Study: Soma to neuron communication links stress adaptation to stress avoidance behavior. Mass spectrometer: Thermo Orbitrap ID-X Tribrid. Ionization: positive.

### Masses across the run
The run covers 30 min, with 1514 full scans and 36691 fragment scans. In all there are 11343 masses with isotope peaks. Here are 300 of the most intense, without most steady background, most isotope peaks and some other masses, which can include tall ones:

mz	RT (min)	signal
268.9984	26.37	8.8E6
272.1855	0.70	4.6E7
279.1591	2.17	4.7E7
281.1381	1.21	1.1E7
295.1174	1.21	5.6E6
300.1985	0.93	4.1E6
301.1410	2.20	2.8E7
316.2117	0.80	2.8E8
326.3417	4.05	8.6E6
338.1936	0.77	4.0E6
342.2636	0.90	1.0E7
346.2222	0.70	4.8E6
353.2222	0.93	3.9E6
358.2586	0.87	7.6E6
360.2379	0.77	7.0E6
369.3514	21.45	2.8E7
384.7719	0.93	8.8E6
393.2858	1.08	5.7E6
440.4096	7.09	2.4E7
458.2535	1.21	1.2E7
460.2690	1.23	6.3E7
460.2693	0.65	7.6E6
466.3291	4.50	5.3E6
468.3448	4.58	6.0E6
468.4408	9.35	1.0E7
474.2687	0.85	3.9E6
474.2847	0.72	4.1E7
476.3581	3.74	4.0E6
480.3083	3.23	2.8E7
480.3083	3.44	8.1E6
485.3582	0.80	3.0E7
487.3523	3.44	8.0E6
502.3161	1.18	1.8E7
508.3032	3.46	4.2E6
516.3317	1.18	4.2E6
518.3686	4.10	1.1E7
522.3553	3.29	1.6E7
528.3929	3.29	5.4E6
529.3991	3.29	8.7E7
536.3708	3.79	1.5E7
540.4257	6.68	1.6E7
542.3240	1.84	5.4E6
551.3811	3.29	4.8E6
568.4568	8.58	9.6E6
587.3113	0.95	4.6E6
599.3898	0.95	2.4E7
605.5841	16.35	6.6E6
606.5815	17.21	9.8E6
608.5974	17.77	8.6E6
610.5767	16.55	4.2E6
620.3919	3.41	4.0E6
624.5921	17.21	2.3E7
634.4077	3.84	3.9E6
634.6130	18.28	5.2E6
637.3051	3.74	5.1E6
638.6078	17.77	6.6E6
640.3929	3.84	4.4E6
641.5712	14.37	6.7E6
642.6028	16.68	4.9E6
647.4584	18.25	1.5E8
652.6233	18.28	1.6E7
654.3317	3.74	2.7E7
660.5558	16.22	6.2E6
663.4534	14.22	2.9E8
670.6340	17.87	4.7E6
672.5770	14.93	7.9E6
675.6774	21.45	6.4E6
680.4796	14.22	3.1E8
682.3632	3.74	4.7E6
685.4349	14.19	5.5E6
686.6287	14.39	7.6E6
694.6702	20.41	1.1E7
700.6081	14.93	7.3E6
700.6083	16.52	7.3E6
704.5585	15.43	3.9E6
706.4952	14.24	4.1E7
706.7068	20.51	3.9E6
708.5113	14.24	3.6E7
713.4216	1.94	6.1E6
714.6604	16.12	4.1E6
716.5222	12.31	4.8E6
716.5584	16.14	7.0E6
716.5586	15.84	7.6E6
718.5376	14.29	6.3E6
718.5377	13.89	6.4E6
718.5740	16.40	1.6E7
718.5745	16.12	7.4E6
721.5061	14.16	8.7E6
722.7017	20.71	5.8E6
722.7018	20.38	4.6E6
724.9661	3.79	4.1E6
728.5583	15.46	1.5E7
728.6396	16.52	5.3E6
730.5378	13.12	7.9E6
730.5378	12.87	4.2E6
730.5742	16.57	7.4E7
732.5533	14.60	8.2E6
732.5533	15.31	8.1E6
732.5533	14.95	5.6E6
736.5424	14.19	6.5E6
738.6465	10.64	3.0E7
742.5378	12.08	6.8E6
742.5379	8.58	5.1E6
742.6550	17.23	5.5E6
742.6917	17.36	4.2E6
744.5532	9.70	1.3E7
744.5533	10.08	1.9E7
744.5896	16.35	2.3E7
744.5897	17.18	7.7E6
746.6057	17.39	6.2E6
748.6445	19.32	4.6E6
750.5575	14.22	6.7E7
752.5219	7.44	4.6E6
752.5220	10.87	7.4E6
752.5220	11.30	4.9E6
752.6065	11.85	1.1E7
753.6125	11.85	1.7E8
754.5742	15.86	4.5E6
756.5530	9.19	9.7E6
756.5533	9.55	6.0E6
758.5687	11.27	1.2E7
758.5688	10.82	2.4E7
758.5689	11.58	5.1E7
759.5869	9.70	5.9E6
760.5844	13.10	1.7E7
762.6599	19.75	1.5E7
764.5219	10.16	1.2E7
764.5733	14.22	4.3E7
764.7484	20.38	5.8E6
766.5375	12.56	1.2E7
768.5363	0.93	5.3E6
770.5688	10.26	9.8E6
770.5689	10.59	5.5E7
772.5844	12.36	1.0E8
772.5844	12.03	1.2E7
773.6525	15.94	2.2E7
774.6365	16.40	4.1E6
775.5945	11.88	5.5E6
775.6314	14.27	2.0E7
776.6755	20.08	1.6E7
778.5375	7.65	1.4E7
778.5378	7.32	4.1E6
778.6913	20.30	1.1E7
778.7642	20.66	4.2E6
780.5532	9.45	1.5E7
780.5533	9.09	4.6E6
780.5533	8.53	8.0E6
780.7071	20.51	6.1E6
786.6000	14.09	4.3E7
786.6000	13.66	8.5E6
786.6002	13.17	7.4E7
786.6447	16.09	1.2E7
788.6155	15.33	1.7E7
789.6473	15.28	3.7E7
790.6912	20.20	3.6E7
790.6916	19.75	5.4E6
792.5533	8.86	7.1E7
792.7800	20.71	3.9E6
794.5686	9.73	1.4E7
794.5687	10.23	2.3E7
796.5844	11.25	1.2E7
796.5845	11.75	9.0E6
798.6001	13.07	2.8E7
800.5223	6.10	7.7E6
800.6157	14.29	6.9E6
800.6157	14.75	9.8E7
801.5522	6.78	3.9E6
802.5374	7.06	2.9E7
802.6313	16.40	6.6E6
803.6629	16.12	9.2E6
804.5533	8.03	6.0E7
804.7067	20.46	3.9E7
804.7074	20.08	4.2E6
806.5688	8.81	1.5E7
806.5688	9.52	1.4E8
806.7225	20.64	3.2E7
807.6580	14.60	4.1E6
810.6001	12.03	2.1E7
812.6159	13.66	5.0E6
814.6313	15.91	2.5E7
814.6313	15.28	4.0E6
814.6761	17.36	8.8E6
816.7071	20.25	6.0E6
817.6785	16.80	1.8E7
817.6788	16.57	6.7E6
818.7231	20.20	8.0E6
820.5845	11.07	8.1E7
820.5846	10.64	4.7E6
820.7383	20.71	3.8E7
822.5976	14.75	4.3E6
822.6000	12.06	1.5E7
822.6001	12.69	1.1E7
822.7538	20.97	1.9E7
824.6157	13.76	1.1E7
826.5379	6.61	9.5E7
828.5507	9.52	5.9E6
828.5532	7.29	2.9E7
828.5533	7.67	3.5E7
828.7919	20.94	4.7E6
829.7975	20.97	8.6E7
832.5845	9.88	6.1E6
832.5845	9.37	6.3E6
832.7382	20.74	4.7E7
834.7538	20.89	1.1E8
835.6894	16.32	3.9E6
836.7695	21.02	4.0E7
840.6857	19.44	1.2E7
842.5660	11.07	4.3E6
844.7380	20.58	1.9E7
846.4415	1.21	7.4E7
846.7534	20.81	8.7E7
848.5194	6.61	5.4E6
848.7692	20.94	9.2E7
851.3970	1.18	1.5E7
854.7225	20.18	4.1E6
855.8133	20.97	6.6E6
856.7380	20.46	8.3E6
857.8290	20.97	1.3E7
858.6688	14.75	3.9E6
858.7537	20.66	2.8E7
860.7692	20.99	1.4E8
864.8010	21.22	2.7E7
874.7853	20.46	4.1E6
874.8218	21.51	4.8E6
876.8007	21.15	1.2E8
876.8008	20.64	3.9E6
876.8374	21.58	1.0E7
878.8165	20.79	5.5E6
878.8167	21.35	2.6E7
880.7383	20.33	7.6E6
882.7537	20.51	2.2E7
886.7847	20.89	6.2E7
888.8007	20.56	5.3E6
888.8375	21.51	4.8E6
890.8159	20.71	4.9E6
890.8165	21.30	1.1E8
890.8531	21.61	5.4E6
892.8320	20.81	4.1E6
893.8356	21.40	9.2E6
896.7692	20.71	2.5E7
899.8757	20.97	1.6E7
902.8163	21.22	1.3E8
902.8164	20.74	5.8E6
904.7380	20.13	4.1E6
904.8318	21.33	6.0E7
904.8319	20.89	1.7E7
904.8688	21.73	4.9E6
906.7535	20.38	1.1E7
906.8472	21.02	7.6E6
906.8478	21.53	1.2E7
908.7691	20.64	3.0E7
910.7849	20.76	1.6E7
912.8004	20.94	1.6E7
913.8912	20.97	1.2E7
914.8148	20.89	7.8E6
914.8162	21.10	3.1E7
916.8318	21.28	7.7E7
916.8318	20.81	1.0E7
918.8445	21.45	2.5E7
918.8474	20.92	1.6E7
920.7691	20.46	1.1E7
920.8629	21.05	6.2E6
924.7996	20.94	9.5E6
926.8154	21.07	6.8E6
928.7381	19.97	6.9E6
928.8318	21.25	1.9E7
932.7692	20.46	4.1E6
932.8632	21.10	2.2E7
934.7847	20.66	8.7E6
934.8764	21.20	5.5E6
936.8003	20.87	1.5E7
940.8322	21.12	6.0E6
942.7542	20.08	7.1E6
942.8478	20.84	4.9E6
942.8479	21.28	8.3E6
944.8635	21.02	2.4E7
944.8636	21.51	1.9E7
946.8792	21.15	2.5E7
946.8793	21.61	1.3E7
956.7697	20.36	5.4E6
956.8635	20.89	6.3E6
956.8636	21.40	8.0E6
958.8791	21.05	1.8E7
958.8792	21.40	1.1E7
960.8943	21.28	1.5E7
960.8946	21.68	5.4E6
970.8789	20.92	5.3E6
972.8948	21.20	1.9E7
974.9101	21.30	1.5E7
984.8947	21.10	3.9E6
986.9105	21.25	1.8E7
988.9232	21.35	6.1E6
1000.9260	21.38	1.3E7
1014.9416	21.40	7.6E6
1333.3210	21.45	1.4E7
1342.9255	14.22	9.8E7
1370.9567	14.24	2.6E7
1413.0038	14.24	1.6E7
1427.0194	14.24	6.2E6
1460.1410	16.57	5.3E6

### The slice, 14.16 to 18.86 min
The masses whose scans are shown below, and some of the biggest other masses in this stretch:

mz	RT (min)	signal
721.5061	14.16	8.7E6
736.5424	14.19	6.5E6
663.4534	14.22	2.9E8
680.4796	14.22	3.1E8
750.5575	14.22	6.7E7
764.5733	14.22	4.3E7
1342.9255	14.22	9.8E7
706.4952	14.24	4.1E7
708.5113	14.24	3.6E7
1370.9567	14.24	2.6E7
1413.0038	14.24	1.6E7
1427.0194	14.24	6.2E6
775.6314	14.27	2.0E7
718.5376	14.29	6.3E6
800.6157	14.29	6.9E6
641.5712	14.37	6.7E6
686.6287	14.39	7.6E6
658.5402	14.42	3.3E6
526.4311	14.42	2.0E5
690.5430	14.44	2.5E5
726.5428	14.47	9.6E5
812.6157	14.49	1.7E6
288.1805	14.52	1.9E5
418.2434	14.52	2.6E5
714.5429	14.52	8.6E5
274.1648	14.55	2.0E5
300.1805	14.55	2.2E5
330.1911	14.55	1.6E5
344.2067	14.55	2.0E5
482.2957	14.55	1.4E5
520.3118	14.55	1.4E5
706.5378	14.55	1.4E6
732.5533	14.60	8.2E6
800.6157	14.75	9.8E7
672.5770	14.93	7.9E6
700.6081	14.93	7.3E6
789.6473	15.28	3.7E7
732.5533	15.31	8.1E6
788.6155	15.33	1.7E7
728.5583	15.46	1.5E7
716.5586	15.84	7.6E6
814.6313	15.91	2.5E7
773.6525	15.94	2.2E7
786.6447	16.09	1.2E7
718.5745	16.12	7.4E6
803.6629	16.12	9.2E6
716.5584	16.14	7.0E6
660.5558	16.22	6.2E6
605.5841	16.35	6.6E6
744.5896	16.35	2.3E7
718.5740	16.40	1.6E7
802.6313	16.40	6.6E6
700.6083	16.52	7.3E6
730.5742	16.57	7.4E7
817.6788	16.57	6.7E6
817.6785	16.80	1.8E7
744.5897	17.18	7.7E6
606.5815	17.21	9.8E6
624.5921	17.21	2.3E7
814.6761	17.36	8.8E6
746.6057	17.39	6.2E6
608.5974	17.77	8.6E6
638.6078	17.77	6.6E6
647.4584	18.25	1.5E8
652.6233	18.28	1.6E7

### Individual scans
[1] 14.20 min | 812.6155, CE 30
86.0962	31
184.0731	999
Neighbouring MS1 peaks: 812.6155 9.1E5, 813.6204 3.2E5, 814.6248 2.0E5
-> Lipid PC 38:3 (C46H86NO8P, [M+H]+); chains and positions are not fixed.
Assigned peaks:
184.0731: C5H15NO4P+

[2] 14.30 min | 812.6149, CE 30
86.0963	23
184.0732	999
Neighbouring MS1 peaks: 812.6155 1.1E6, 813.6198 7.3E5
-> Likely formula C46H86NO8P ([M+H]+, ion C46H87NO8P+). Likely class: Glycerophospholipids.
Assigned peaks:
184.0732: C5H15NO4P+

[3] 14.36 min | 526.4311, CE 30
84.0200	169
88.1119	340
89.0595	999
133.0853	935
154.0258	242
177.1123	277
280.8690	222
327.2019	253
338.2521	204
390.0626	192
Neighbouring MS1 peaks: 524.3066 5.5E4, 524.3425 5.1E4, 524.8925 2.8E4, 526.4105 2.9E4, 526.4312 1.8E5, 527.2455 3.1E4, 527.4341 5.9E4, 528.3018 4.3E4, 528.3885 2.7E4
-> Composition C27H60NO8+; not identified further. Likely class: Organooxygen compounds.

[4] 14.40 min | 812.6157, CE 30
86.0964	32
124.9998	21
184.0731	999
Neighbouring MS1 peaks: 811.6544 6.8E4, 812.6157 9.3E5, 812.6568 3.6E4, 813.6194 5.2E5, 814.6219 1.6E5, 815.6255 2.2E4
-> Lipid PC 38:3 (C46H86NO8P, [M+H]+); chains and positions are not fixed.
Assigned peaks:
184.0731: C5H15NO4P+

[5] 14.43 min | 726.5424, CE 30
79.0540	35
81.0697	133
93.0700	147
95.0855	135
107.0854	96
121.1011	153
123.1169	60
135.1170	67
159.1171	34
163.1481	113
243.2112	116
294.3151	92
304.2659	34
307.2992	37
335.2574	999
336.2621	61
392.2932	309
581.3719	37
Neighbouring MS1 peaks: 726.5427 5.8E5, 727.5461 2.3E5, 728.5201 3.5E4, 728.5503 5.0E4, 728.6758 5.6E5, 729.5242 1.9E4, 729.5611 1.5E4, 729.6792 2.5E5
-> Composition C41H77NO7P+; not identified further. Likely class: Glycerophospholipids.
Assigned peaks:
392.2932: C27H38NO+
335.2574: C21H35O3+
294.3151: C20H40N+
243.2112: C18H27+
163.1481: C12H19+
135.1170: C10H15+
123.1169: C9H15+
121.1011: C9H13+
107.0854: C8H11+
95.0855: C7H11+
93.0700: C7H9+
81.0697: C6H9+

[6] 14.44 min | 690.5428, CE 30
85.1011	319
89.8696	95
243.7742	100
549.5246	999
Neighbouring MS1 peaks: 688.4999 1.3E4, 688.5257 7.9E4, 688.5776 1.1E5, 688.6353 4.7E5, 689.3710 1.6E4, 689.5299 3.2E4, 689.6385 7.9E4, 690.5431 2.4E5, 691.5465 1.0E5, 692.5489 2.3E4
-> Composition C38H77NO7P+; not identified further. Likely class: Glycerophospholipids.
Assigned peaks:
549.5246: C36H69O3+
85.1011: C6H13+

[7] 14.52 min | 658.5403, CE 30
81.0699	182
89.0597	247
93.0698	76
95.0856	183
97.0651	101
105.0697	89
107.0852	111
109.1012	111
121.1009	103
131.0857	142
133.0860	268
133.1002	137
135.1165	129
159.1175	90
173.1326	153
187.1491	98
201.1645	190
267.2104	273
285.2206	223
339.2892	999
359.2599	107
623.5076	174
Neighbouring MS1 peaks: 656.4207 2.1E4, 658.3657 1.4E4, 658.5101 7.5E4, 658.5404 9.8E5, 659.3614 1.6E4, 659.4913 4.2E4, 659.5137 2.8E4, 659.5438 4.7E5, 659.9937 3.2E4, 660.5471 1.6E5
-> Likely formula C41H68O5 ([M+NH4]+, ion C41H72NO5+). Likely class: Glycerolipids.
Assigned peaks:
359.2599: C26H33N+•
339.2892: C21H39O3+
285.2206: C20H29O+
267.2104: C20H27+
173.1326: C13H17+
159.1175: C12H15+
135.1165: C10H15+
133.1002: C10H13+
131.0857: C10H11+
121.1009: C9H13+
109.1012: C8H13+
107.0852: C8H11+
105.0697: C8H9+
97.0651: C6H9O+
95.0856: C7H11+
93.0698: C7H9+
81.0699: C6H9+

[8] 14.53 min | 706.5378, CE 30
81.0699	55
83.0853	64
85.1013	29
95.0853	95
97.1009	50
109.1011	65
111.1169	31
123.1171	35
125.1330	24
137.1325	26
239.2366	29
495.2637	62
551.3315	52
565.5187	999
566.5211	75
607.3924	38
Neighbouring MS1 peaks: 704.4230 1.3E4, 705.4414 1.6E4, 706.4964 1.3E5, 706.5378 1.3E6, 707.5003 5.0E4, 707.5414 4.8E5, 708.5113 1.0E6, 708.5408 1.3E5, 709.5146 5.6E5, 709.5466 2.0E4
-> PE 33:0, C38H76NO8P, [M+H]+; phosphatidylethanolamine by its class-specific fragments.
Assigned peaks:
565.5187: C36H69O4+
109.1011: C8H13+
97.1009: C7H13+
95.0853: C7H11+
83.0853: C6H11+
81.0699: C6H9+

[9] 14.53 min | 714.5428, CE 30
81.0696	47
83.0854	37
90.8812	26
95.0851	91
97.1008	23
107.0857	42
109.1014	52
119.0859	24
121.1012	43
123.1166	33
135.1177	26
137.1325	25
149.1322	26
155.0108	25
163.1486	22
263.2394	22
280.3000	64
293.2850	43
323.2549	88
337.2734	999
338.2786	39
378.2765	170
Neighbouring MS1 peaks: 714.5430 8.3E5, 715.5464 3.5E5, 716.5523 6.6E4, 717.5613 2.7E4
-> Likely formula C40H76NO7P ([M+H]+, ion C40H77NO7P+). Likely class: Glycerophospholipids.
Assigned peaks:
378.2765: C19H41NO4P+
337.2734: C21H37O3+
280.3000: C19H38N+
121.1012: C9H13+
109.1014: C8H13+
107.0857: C8H11+
95.0851: C7H11+
81.0696: C6H9+

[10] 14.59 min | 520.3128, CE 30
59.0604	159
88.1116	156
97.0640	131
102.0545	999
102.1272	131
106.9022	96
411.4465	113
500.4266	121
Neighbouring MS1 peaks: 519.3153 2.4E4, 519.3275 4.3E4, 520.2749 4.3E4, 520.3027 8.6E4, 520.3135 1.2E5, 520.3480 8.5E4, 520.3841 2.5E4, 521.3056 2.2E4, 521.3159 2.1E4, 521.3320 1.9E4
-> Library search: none. Ranked ion formulas (unconfirmed): C26H42N5O6+, score 0.19. Small ions: 102.1272 C6H16N+, 102.0545 C4H8NO2+, 88.1116 C5H14N+, 59.0604 C2H7N2+. The spectrum may be mixed.

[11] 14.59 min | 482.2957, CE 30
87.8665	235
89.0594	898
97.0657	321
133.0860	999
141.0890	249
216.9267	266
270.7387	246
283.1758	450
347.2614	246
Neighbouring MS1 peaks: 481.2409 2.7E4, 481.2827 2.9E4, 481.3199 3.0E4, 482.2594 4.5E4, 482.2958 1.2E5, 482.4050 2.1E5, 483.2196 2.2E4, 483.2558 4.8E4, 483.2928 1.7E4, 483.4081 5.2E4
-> Composition C22H44NO10+; not identified further. A better scan would help confirm this. The spectrum may be mixed.

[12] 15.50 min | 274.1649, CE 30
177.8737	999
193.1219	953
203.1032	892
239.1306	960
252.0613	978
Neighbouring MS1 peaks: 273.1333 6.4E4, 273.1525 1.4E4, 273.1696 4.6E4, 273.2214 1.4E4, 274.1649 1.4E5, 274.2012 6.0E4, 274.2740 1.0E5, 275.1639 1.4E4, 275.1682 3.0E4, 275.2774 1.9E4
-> Composition C13H24NO5+; not identified further. A better scan would help confirm this. The spectrum may be mixed.

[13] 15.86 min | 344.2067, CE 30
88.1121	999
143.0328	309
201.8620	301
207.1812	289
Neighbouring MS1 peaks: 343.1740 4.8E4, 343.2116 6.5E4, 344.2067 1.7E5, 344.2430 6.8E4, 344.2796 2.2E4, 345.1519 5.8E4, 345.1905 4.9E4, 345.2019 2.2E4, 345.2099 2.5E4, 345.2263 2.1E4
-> Composition C17H30NO6+; not identified further. Another ion of the same compound would help confirm this.
Assigned peaks:
143.0328: C6H7O4+
88.1121: C5H14N+

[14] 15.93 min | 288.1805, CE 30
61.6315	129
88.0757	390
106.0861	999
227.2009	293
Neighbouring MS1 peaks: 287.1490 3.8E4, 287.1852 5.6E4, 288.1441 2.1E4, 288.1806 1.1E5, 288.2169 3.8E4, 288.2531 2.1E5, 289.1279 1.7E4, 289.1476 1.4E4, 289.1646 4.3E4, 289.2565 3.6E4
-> Composition C14H26NO5+; not identified further. A better scan would help confirm this. The spectrum may be mixed.
Assigned peaks:
106.0861: C4H12NO2+
88.0757: C4H10NO+

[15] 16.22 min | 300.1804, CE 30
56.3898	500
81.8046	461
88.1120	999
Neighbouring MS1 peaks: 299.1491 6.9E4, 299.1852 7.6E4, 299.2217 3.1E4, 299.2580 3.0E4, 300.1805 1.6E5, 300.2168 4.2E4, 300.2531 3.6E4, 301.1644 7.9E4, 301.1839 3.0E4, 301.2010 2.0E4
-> Ion formula probably C15H26NO5+. A better scan would help confirm this.
Assigned peaks:
88.1120: C5H14N+

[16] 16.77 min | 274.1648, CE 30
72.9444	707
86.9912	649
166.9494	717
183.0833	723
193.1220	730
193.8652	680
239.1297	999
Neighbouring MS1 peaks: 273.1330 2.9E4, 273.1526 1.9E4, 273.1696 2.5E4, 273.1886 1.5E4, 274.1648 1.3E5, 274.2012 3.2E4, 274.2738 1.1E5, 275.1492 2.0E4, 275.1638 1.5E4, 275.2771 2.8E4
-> Composition C13H24NO5+; not identified further. A better scan would help confirm this. The spectrum may be mixed.

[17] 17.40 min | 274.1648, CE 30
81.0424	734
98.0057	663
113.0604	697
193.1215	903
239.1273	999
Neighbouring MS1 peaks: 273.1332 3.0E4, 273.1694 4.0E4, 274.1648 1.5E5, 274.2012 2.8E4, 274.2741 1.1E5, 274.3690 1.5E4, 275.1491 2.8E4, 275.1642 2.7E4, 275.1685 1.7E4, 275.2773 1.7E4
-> Composition C13H24NO5+; not identified further. A better scan would help confirm this. The spectrum may be mixed.
Assigned peaks:
239.1273: C13H19O4+ (H2O + NH3 lost)
193.1215: C12H17O2+
113.0604: C6H9O2+

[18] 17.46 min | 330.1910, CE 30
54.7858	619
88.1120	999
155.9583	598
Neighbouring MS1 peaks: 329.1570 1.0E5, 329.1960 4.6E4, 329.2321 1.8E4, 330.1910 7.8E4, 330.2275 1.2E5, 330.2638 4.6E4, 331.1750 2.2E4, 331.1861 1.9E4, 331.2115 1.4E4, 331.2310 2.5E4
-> Composition C16H28NO6+; not identified further. A better scan would help confirm this. The spectrum may be mixed.

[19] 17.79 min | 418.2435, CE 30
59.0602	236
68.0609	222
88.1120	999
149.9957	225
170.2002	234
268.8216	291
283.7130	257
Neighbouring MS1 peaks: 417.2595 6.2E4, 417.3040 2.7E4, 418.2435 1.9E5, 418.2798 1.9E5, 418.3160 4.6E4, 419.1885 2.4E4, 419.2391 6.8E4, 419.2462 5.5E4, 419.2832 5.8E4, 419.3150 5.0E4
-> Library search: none. No confident formula. Small ions: 88.1120 C5H14N+, 59.0602 C2H7N2+. The spectrum may be mixed.

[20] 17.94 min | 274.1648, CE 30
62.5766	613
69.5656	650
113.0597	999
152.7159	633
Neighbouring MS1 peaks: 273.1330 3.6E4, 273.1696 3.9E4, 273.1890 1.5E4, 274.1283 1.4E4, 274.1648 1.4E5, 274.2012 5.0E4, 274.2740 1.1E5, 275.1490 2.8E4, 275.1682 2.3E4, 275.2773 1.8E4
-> Composition C13H24NO5+; not identified further. A better scan would help confirm this. The spectrum may be mixed.

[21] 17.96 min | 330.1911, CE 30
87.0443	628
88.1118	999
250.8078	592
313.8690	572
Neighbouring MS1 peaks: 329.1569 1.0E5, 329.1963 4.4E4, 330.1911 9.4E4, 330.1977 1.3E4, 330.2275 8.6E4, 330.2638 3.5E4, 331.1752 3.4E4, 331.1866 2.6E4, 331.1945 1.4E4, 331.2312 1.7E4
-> Ion formula probably C16H28NO6+. The spectrum may be mixed.
Assigned peaks:
88.1118: C5H14N+
87.0443: C4H7O2+

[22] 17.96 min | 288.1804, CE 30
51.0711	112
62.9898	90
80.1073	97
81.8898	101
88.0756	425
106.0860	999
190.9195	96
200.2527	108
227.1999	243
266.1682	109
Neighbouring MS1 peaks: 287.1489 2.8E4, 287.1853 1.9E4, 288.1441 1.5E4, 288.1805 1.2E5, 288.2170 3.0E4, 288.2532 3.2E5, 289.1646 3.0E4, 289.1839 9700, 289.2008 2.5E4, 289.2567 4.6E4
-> Ion formula probably C14H26NO5+. A better scan would help confirm this. The spectrum may be mixed.
Assigned peaks:
106.0860: C4H12NO2+
88.0756: C4H10NO+

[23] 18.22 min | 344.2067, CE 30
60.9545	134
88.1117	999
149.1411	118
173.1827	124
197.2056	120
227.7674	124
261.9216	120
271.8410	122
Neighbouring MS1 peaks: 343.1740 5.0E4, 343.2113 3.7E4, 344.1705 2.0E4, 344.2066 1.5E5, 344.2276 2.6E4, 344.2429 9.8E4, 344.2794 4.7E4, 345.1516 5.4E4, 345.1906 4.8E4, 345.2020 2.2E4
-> Ion formula probably C17H30NO6+. Another ion of the same compound would help confirm this. The spectrum may be mixed.
Assigned peaks:
88.1117: C5H14N+

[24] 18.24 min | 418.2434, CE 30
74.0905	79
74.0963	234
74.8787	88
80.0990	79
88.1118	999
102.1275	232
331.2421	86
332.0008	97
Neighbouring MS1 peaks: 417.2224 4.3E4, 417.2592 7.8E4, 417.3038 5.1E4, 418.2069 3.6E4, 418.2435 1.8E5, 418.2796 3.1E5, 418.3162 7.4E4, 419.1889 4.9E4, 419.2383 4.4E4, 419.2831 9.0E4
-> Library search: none. Ranked ion formulas (unconfirmed): C20H36NO8+, score 0.48. Small ions: 102.1275 C6H16N+, 88.1118 C5H14N+, 74.0963 C4H12N+. The spectrum may be mixed.

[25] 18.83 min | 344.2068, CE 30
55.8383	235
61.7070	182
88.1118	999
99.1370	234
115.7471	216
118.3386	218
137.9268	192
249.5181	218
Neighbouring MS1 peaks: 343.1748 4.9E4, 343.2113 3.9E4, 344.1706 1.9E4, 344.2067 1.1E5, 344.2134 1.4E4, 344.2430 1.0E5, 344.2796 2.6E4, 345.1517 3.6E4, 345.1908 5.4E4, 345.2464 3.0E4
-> Ion formula probably C17H30NO6+. Another ion of the same compound would help confirm this. Some main peaks are unassigned, so the spectrum may be mixed. The spectrum may be mixed.

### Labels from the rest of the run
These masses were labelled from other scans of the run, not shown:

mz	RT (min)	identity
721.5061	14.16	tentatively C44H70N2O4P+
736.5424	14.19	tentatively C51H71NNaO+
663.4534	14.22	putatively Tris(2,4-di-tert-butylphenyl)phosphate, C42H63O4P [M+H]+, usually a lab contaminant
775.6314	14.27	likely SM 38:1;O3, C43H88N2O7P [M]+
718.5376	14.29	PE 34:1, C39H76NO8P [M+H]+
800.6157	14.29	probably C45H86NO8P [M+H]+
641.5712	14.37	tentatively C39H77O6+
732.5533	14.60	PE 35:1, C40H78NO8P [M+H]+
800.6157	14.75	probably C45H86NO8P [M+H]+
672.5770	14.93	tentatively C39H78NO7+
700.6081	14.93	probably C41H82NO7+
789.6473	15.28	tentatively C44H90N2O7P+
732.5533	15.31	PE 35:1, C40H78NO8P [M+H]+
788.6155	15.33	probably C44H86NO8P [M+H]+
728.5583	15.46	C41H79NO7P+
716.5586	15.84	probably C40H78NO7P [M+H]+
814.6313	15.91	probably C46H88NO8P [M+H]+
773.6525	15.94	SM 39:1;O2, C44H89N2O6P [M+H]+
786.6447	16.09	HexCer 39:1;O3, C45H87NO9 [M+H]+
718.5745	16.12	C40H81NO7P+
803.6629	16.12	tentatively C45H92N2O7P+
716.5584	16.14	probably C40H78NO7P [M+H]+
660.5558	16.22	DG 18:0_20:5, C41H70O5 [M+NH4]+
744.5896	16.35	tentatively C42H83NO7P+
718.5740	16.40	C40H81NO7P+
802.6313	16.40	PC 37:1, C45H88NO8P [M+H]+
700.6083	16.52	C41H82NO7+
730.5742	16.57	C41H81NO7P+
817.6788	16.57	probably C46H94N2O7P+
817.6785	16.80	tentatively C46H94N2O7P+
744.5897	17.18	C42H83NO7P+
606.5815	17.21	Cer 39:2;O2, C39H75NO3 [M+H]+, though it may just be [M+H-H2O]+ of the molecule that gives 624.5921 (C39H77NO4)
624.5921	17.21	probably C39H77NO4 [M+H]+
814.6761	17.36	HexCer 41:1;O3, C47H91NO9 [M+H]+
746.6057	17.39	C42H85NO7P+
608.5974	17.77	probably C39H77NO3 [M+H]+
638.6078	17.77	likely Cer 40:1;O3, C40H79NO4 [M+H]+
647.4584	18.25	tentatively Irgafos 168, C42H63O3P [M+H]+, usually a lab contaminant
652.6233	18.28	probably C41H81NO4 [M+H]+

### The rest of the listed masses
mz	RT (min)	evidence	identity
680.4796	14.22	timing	probably [M+NH4]+ of the molecule that gives 663.4534 (putatively Tris(2,4-di-tert-butylphenyl)phosphate), usually a lab contaminant
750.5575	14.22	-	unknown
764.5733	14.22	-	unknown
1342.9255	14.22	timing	probably [2M+NH4]+ of the molecule that gives 663.4534 (putatively Tris(2,4-di-tert-butylphenyl)phosphate), usually a lab contaminant
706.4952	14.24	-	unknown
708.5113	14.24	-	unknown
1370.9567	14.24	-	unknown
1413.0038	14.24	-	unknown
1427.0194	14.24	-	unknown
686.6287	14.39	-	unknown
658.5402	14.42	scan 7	probably C41H68O5 [M+NH4]+
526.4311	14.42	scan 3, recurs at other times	C27H60NO8+ (perhaps background, or a peak's tail)
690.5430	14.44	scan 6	C38H77NO7P+
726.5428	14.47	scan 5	C41H77NO7P+
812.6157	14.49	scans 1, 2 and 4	PC 38:3, C46H86NO8P [M+H]+
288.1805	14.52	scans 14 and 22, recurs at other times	probably C14H26NO5+ (the spectrum may be mixed) (perhaps background, or a peak's tail)
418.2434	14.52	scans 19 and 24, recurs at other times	unknown (perhaps background, or a peak's tail)
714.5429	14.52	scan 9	probably C40H76NO7P [M+H]+
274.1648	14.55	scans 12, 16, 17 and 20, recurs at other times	probably C13H24NO5+ (the spectrum may be mixed) (perhaps background, or a peak's tail)
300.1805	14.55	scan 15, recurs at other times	tentatively C15H26NO5+ (perhaps background, or a peak's tail)
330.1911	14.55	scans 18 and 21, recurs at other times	probably C16H28NO6+ (the spectrum may be mixed) (perhaps background, or a peak's tail)
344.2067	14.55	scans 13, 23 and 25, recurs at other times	probably C17H30NO6+ (perhaps background, or a peak's tail)
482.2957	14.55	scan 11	probably C22H44NO10+ (the spectrum may be mixed)
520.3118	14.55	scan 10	unknown
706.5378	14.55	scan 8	PE 33:0, C38H76NO8P [M+H]+
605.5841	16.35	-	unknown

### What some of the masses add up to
- At 14.22 min, 3 masses probably come from one molecule, putatively Tris(2,4-di-tert-butylphenyl)phosphate (C42H63O4P), usually a lab contaminant: 663.4534 [M+H]+, 680.4796 [M+NH4]+ and 1342.9255 [2M+NH4]+.